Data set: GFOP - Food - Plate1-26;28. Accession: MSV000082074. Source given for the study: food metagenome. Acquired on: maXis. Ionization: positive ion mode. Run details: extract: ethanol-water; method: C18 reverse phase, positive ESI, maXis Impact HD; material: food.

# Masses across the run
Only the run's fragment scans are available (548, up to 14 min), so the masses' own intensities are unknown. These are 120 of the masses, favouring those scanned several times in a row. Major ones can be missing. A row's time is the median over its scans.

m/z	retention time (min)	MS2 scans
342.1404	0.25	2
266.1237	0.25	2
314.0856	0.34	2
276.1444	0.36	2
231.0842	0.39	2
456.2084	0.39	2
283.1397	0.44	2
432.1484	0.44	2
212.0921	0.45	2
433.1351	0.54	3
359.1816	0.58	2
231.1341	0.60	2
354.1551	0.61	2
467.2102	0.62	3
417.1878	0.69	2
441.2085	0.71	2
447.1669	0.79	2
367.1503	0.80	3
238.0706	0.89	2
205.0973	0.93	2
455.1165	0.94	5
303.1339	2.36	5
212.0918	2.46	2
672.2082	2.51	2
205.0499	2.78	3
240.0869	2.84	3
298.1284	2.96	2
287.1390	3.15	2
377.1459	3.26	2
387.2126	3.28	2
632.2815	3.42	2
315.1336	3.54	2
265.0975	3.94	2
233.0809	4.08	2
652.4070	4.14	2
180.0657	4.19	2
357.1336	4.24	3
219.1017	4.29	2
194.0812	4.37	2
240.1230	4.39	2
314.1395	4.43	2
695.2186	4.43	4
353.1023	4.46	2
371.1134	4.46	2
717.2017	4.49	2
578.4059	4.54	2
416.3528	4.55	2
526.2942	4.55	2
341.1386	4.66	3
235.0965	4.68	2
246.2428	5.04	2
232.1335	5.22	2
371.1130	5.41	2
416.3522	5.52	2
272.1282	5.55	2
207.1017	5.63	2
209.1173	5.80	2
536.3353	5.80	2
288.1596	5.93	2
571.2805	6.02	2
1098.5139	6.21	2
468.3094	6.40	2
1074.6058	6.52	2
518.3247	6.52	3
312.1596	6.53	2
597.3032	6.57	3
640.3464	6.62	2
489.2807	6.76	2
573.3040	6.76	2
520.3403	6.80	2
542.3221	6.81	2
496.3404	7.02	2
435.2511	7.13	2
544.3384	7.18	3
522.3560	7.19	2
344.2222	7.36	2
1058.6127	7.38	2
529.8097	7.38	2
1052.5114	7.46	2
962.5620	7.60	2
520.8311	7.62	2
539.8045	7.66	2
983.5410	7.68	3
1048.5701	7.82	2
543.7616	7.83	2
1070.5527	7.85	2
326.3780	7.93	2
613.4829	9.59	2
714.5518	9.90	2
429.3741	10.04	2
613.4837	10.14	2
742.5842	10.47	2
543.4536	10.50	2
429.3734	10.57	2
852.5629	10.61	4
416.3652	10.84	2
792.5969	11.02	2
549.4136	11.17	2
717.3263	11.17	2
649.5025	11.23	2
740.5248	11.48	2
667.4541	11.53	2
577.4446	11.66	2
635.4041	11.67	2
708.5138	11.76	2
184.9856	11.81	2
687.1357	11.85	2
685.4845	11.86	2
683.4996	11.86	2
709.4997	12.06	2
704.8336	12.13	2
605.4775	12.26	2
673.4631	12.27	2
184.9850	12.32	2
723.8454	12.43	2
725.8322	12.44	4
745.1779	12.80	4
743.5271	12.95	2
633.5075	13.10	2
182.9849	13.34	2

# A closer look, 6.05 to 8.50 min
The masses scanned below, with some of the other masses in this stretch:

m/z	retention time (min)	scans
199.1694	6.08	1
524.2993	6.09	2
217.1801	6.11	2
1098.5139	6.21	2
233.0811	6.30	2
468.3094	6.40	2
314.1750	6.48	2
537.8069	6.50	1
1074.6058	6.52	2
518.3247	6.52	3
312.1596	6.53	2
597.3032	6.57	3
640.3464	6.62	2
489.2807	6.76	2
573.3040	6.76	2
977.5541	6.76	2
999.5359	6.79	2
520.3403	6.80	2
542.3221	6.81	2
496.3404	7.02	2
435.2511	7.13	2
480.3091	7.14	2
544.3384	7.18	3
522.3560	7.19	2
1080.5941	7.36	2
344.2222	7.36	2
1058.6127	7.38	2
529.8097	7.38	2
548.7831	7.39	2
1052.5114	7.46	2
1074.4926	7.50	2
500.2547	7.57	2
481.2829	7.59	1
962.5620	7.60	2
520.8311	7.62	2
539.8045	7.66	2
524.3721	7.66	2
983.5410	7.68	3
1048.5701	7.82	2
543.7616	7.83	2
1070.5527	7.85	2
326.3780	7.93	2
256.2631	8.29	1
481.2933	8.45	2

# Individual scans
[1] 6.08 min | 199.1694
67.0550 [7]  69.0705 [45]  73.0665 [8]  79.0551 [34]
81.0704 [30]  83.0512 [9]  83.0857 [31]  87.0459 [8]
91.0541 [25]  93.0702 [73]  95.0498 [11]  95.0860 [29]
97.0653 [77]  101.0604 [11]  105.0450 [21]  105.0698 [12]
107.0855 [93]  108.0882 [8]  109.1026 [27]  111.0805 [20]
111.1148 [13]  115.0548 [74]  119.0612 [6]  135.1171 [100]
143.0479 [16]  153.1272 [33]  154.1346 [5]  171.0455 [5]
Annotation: A weak lead: FA 10:1 ethyl ester, C12H22O2, [M+H]+.
Peaks: m/z 67.0550 C5H7+ (C7H16O2 lost) | m/z 69.0705 C5H9+ (C7H14O2 lost) | m/z 79.0551 C6H7+ | m/z 81.0704 C6H9+ (C6H14O2 lost) | m/z 83.0857 C6H11+ (C6H12O2 lost) | m/z 91.0541 C7H7+ | m/z 93.0702 C7H9+ | m/z 95.0498 C6H7O+ | m/z 95.0860 C7H11+ (C5H12O2 lost) | m/z 97.0653 C6H9O+ (C6H14O lost) | m/z 101.0604 C5H9O2+ (C7H14 lost) | m/z 105.0698 C8H9+ | m/z 107.0855 C8H11+ | m/z 111.0805 C7H11O+ (C5H12O lost) | m/z 135.1171 C10H15+ | m/z 153.1272 C10H17O+ (C2H6O lost)

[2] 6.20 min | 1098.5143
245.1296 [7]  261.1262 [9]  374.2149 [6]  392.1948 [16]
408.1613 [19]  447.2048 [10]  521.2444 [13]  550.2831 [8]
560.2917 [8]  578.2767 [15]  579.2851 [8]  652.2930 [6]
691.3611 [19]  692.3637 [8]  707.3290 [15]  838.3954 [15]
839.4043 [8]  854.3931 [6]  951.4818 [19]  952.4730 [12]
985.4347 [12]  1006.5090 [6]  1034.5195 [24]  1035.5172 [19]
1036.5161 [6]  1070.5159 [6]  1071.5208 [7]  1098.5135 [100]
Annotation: The ion is C56H76N9O10S2+. Class: Carboxylic acids and derivatives.
Peaks: m/z 1006.5090 C55H72N7O9S+ (CH4N2OS lost) | m/z 1036.5161 C55H74N9O7S2+ (CH2O3 lost) | m/z 1098.5135 C56H76N9O10S2+ (precursor)

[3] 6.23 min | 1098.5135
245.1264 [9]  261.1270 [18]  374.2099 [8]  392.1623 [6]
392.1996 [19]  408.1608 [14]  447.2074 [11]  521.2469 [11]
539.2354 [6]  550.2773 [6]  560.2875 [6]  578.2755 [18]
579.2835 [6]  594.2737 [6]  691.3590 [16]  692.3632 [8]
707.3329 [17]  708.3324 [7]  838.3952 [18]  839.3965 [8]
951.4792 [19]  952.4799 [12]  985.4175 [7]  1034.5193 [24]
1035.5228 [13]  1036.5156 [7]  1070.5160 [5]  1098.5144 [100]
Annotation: The ion is C56H76N9O10S2+. Class: Carboxylic acids and derivatives.
Peaks: m/z 245.1264 C10H13N8+ | m/z 985.4175 C51H65N6O10S2+ (C5H11N3 lost) | m/z 1036.5156 C55H74N9O7S2+ (CH2O3 lost) | m/z 1098.5144 C56H76N9O10S2+ (precursor)

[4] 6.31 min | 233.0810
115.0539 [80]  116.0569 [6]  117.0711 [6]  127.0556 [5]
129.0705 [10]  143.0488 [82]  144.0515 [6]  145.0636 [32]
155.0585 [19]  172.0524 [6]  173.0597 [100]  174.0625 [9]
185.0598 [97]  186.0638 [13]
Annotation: Ion C13H13O4+, likely [M+H]+ of C13H12O4; structure open. Class: Benzodioxoles.
Peaks: m/z 115.0539 C9H7+ (C4H6O4 lost) | m/z 129.0705 C10H9+ (C3H4O4 lost) | m/z 143.0488 C10H7O+ (C3H6O3 lost) | m/z 173.0597 C11H9O2+ (C2H4O2 lost) | m/z 185.0598 C12H9O2+ (CH4O2 lost)
Structure candidates, most likely first: Samin, OC1OCC2C(c3ccc4c(c3)OCO4)OCC12 as [M+H-H2O]+ 8% | O=C1CC(C=Cc2ccc3c(c2)OCO3)CO1 as [M+H]+ (in silico) 4% | 5-(1,3-benzodioxol-5-yl)-3-methylpenta-2,4-dienoic acid, CC(C=Cc1ccc2c(c1)OCO2)=CC(=O)O as [M+H]+ 4% | none of these 84%

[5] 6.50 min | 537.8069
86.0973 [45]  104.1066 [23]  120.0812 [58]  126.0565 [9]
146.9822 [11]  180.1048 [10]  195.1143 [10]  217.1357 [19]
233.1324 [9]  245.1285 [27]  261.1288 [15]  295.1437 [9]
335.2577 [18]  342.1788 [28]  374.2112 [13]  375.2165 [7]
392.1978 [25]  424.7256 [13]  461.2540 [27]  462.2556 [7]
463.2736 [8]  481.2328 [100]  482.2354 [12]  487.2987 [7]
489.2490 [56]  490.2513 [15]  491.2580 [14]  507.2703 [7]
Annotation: Fragments with one fitting formula: 120.0812 C8H10N+, 104.1066 C5H14NO+. Commonly read as 120.0812 (phenylalanine immonium), 104.1066 (choline), though other structures fit.

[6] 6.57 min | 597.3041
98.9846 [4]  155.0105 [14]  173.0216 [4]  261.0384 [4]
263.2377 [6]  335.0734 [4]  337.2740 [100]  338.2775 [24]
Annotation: A weak lead: LPI 18:2, C27H49O12P, [M+H]+.
Peaks: m/z 98.9846 H4O4P+ | m/z 155.0105 C3H8O5P+ | m/z 173.0216 C3H10O6P+ | m/z 263.2377 C18H31O+ | m/z 335.0734 C9H20O11P+ | m/z 337.2740 C21H37O3+

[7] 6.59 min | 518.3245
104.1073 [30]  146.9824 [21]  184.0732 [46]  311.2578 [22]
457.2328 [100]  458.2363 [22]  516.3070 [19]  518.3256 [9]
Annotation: Ion C26H49NO7P+, likely [M+H]+ of C26H48NO7P; structure open. Some main peaks are unassigned, so the spectrum may be mixed.

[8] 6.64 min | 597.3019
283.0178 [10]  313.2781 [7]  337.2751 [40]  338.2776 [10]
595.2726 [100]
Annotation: Best ion formula, uncertain: C27H50O12P+. A better scan would help confirm this. Some main peaks are unassigned, so the spectrum may be mixed.

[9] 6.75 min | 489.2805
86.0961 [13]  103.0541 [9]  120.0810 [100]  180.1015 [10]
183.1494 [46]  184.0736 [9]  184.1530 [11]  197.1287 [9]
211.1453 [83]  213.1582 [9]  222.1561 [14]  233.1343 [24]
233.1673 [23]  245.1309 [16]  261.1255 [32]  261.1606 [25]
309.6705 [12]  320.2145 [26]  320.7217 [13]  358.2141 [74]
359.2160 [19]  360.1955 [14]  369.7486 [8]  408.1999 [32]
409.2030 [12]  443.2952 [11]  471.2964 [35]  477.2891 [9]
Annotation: Fragments with one fitting formula: 120.0810 C8H10N+, 103.0541 C8H7+, 86.0961 C5H12N+. Commonly read as 120.0810 (phenylalanine immonium), though other structures fit.

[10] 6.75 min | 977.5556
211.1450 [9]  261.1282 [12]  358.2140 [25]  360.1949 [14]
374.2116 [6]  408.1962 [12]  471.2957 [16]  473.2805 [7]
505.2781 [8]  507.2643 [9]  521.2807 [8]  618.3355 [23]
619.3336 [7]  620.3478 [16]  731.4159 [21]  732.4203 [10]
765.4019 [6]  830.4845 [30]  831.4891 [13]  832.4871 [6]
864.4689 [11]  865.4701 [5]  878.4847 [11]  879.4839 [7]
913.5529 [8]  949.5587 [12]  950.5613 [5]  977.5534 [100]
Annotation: Tentatively Cyclolinopeptide E, CCC(C)C1NC(=O)C(Cc2ccccc2)NC(=O)C(C(C)CC)NC(=O)C2CCCN2C(=O)C(Cc2ccccc2)NC(=O)C(C(C)C)NC(=O)C(C(C)CC)NC(=O)C(CC[S+](C)[O-])NC1=O or a related isomer (C51H76N8O9S, [M+H]+). Class: Carboxylic acids and derivatives.
Peaks: m/z 261.1282 C19H17O+ | m/z 618.3355 C36H48N3O4S+ | m/z 864.4689 C45H66N7O8S+ (C6H11NO lost) | m/z 878.4847 C46H68N7O8S+ (C5H9NO lost) | m/z 879.4839 C50H67N6O6S+ | m/z 913.5529 C50H73N8O8+ (CH4OS lost) | m/z 949.5587 C50H77N8O8S+ (CO lost) | m/z 977.5534 C51H77N8O9S+ (precursor)

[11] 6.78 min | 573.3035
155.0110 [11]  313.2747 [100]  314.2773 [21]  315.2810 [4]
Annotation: Probably LPI 16:0, C25H49O12P, as [M+H]+.
Peaks: m/z 155.0110 C3H8O5P+ | m/z 313.2747 C19H37O3+

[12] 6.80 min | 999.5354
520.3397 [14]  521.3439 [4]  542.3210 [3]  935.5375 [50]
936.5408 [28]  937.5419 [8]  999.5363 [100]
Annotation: Appears at about the same time as scan 10, and the two masses fit one molecule, C51H76N8O9S, as [M+H]+ there and [M+Na]+ here. That would make the ion C51H76N8NaO9S+.
Structure candidates for C51H76N8O9S [M+Na]+, most likely first: CCC(C)C1N=C(O)C(Cc2ccccc2)N=C(O)C(CC(C)C)N=C(O)C2CCCN2C(=O)C(Cc2ccccc2)N=C(O)C(C(C)C)N=C(O)C(CC(C)C)N=C(O)C(CC[S+](C)[O-])N=C1O 11% | none of these 89%

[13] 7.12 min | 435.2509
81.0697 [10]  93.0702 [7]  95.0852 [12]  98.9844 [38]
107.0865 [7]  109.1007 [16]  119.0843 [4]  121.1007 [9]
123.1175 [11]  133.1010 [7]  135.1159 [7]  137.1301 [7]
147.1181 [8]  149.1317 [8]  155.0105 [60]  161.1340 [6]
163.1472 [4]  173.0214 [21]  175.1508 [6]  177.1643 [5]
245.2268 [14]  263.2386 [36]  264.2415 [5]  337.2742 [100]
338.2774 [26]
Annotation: A weak lead: LPA 18:2, C21H39O7P, [M+H]+.
Peaks: m/z 81.0697 C6H9+ | m/z 93.0702 C7H9+ | m/z 95.0852 C7H11+ | m/z 98.9844 H4O4P+ | m/z 107.0865 C8H11+ | m/z 109.1007 C8H13+ | m/z 121.1007 C9H13+ | m/z 123.1175 C9H15+ | m/z 133.1010 C10H13+ | m/z 135.1159 C10H15+ | m/z 149.1317 C11H17+ | m/z 155.0105 C3H8O5P+ | m/z 173.0214 C3H10O6P+ | m/z 177.1643 C13H21+ | m/z 245.2268 C18H29+ | m/z 337.2742 C21H37O3+ (H3PO4 lost)

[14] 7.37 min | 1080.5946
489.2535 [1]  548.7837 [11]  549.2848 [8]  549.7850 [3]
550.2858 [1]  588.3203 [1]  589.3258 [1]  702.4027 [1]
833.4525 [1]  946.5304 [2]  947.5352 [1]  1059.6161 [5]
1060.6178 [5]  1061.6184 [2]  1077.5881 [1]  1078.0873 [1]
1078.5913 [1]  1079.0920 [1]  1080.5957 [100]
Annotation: Best ion formula, uncertain: C56H83N9NaO9S+. This ion alone may not settle the call.

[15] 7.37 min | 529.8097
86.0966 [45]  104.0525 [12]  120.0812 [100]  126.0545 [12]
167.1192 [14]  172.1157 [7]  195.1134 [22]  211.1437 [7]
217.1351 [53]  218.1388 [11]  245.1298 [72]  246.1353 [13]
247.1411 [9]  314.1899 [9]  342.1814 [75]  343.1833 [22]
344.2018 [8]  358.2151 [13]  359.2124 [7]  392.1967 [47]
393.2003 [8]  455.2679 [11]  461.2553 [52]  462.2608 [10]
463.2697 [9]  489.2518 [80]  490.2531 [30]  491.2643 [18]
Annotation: Fragments with one fitting formula: 120.0812 C8H10N+, 86.0966 C5H12N+. Commonly read as 120.0812 (phenylalanine immonium), 86.0966 (leucine or isoleucine immonium), though other structures fit.

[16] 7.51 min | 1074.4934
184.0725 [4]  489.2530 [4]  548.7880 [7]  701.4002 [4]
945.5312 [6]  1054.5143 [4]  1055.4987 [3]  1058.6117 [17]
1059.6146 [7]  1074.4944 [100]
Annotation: The ion is C55H73N9NaO8S2+. This ion alone may not settle the call.

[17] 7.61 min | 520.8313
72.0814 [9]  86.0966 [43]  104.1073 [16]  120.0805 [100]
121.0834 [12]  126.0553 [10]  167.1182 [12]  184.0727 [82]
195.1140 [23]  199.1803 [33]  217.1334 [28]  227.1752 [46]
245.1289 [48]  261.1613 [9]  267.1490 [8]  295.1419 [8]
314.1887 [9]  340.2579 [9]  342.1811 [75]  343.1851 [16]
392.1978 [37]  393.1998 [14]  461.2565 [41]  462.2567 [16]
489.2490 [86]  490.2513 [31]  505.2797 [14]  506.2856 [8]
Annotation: Fragments with one fitting formula: 167.1182 C9H15N2O+, 126.0553 C6H8NO2+, 120.0805 C8H10N+, 104.1073 C5H14NO+, 86.0966 C5H12N+. Commonly read as 120.0805 (phenylalanine immonium), 104.1073 (choline), though other structures fit.

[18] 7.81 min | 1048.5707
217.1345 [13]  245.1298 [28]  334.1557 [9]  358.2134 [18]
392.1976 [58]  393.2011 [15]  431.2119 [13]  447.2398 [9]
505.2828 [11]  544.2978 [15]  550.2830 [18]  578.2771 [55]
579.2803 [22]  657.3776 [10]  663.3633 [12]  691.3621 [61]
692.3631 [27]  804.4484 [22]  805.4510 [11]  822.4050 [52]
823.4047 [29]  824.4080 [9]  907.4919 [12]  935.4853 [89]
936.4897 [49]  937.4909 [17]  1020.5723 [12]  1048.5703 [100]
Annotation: Tentatively CCC(C)C1NC(=O)C(Cc2c[nH]c3ccccc23)NC(=O)C(Cc2ccccc2)NC(=O)C(Cc2ccccc2)NC(=O)C2CCCN2C(=O)C(CC(C)C)NC(=O)C(CC(C)C)NC(=O)C(CCSC)NC1=O or a related isomer (C57H77N9O8S, [M+H]+). Class: Carboxylic acids and derivatives.
Peaks: m/z 217.1345 C13H17N2O+ | m/z 822.4050 C49H60NO8S+ | m/z 935.4853 C51H67N8O7S+ (C6H11NO lost) | m/z 936.4897 C51H68N8O7S+• | m/z 1020.5723 C56H78N9O7S+ (CO lost) | m/z 1048.5703 C57H78N9O8S+ (precursor)
Structure candidates for C57H77N9O8S [M+H]+, most likely first: CCC(C)C1NC(=O)C(Cc2c[nH]c3ccccc23)NC(=O)C(Cc2ccccc2)NC(=O)C(Cc2ccccc2)NC(=O)C2CCCN2C(=O)C(CC(C)C)NC(=O)C(CC(C)C)NC(=O)C(CCSC)NC1=O 18% | CCC(C)C1NC(=O)C(Cc2c[nH]c3ccccc23)NC(=O)C(Cc2ccccc2)NC(=O)C(Cc2ccccc2)NC(=O)C2CCCN2C(=O)C(C(C)CC)NC(=O)C(C(C)CC)NC(=O)C(CCSC)NC1=O (in silico) 8% | none of these 74%

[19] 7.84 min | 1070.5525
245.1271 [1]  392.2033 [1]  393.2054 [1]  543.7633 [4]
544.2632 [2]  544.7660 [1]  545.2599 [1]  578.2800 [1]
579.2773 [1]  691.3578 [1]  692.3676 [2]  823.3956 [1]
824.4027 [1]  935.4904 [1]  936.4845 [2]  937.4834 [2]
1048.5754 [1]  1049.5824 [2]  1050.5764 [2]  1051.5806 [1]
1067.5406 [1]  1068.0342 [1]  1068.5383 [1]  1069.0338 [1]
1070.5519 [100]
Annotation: Appears at about the same time as scan 18, and the two masses fit one molecule, C57H77N9O8S, as [M+H]+ there and [M+Na]+ here. The ion is then C57H77N9NaO8S+.

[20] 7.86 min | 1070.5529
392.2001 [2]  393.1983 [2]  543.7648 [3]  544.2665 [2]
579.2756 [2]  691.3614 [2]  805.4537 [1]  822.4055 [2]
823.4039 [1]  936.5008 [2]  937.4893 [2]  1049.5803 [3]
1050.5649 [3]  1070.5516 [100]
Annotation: Elutes with scan 18, and the two masses fit one molecule, C57H77N9O8S, as [M+H]+ there and [M+Na]+ here. So this ion is probably C57H77N9NaO8S+.

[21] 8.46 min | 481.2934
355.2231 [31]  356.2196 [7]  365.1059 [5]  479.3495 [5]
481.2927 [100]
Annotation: Best ion formula, uncertain: C28H42NaO5+. A better scan would help confirm this.

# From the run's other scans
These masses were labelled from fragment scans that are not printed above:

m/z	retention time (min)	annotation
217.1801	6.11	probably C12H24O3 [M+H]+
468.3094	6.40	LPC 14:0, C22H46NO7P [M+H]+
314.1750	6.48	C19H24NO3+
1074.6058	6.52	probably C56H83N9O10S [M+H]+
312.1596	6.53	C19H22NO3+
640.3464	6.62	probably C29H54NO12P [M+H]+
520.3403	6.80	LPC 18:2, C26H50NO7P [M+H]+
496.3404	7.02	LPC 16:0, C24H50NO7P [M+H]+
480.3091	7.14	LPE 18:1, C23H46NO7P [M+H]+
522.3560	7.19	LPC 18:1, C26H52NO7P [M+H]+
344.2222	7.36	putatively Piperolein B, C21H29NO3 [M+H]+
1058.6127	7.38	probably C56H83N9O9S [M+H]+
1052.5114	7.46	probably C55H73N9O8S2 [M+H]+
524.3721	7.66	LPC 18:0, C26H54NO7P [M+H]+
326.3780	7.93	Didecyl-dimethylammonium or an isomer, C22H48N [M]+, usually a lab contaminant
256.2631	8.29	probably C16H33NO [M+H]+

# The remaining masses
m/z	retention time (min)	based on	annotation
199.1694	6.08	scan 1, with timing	tentatively FA 10:1 ethyl ester, C12H22O2 [M+H]+, though it may just be [M+H-H2O]+ of the molecule that gives 217.1801 (C12H24O3)
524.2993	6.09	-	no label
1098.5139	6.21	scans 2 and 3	C56H76N9O10S2+
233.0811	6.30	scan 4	probably C13H12O4 [M+H]+
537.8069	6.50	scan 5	no label
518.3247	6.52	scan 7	probably C26H48NO7P [M+H]+ (the spectrum may be mixed)
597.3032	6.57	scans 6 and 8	tentatively LPI 18:2, C27H49O12P [M+H]+
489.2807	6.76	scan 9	no label
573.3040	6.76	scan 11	likely LPI 16:0, C25H49O12P [M+H]+
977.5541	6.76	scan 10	tentatively Cyclolinopeptide E or an isomer, C51H76N8O9S [M+H]+
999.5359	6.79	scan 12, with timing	probably [M+Na]+ of the molecule that gives 977.5541 (tentatively Cyclolinopeptide E or an isomer)
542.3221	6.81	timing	probably [M+Na]+ of the molecule that gives 520.3403 (LPC 18:2)
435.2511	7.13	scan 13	tentatively LPA 18:2, C21H39O7P [M+H]+
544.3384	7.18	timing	probably [M+Na]+ of the molecule that gives 522.3560 (LPC 18:1)
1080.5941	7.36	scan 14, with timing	probably [M+Na]+ of the molecule that gives 1058.6127 (C56H83N9O9S)
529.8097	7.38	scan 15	no label
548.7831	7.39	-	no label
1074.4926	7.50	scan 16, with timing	probably [M+Na]+ of the molecule that gives 1052.5114 (C55H73N9O8S2)
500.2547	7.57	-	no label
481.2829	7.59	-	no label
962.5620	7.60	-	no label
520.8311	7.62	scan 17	no label
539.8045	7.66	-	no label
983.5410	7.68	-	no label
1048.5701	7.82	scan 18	tentatively CCC(C)C1NC(=O)C(Cc2c[nH]c3ccccc23)NC(=O)C(Cc2ccccc2)NC(=O)C(Cc2ccccc2)NC(=O)C2CCCN2C(=O)C(CC(C)C)NC(=O)C(CC(C)C)NC(=O)C(CCSC)NC1=O or an isomer, C57H77N9O8S [M+H]+
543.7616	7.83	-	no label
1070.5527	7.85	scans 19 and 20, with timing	probably [M+Na]+ of the molecule that gives 1048.5701 (C57H77N9O8S)
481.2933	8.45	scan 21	tentatively C28H42NaO5+

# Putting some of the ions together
- At 6.76 min, 2 masses probably come from one molecule, tentatively Cyclolinopeptide E or an isomer (C51H76N8O9S): 977.5541 [M+H]+ and 999.5359 [M+Na]+.
- At 6.80 min, 2 masses probably come from one molecule, LPC 18:2 (C26H50NO7P): 520.3403 [M+H]+ and 542.3221 [M+Na]+.
- At 7.19 min, 2 masses probably come from one molecule, LPC 18:1 (C26H52NO7P): 522.3560 [M+H]+ and 544.3384 [M+Na]+.
- At 7.38 min, 2 masses probably come from one molecule, C56H83N9O9S: 1058.6127 [M+H]+ and 1080.5941 [M+Na]+.
- At 7.46 min, 2 masses probably come from one molecule, C55H73N9O8S2: 1052.5114 [M+H]+ and 1074.4926 [M+Na]+.
- At 7.82 min, 2 masses probably come from one molecule, tentatively CCC(C)C1NC(=O)C(Cc2c[nH]c3ccccc23)NC(=O)C(Cc2ccccc2)NC(=O)C(Cc2ccccc2)NC(=O)C2CCCN2C(=O)C(CC(C)C)NC(=O)C(CC(C)C)NC(=O)C(CCSC)NC1=O or an isomer (C57H77N9O8S): 1048.5701 [M+H]+ and 1070.5527 [M+Na]+.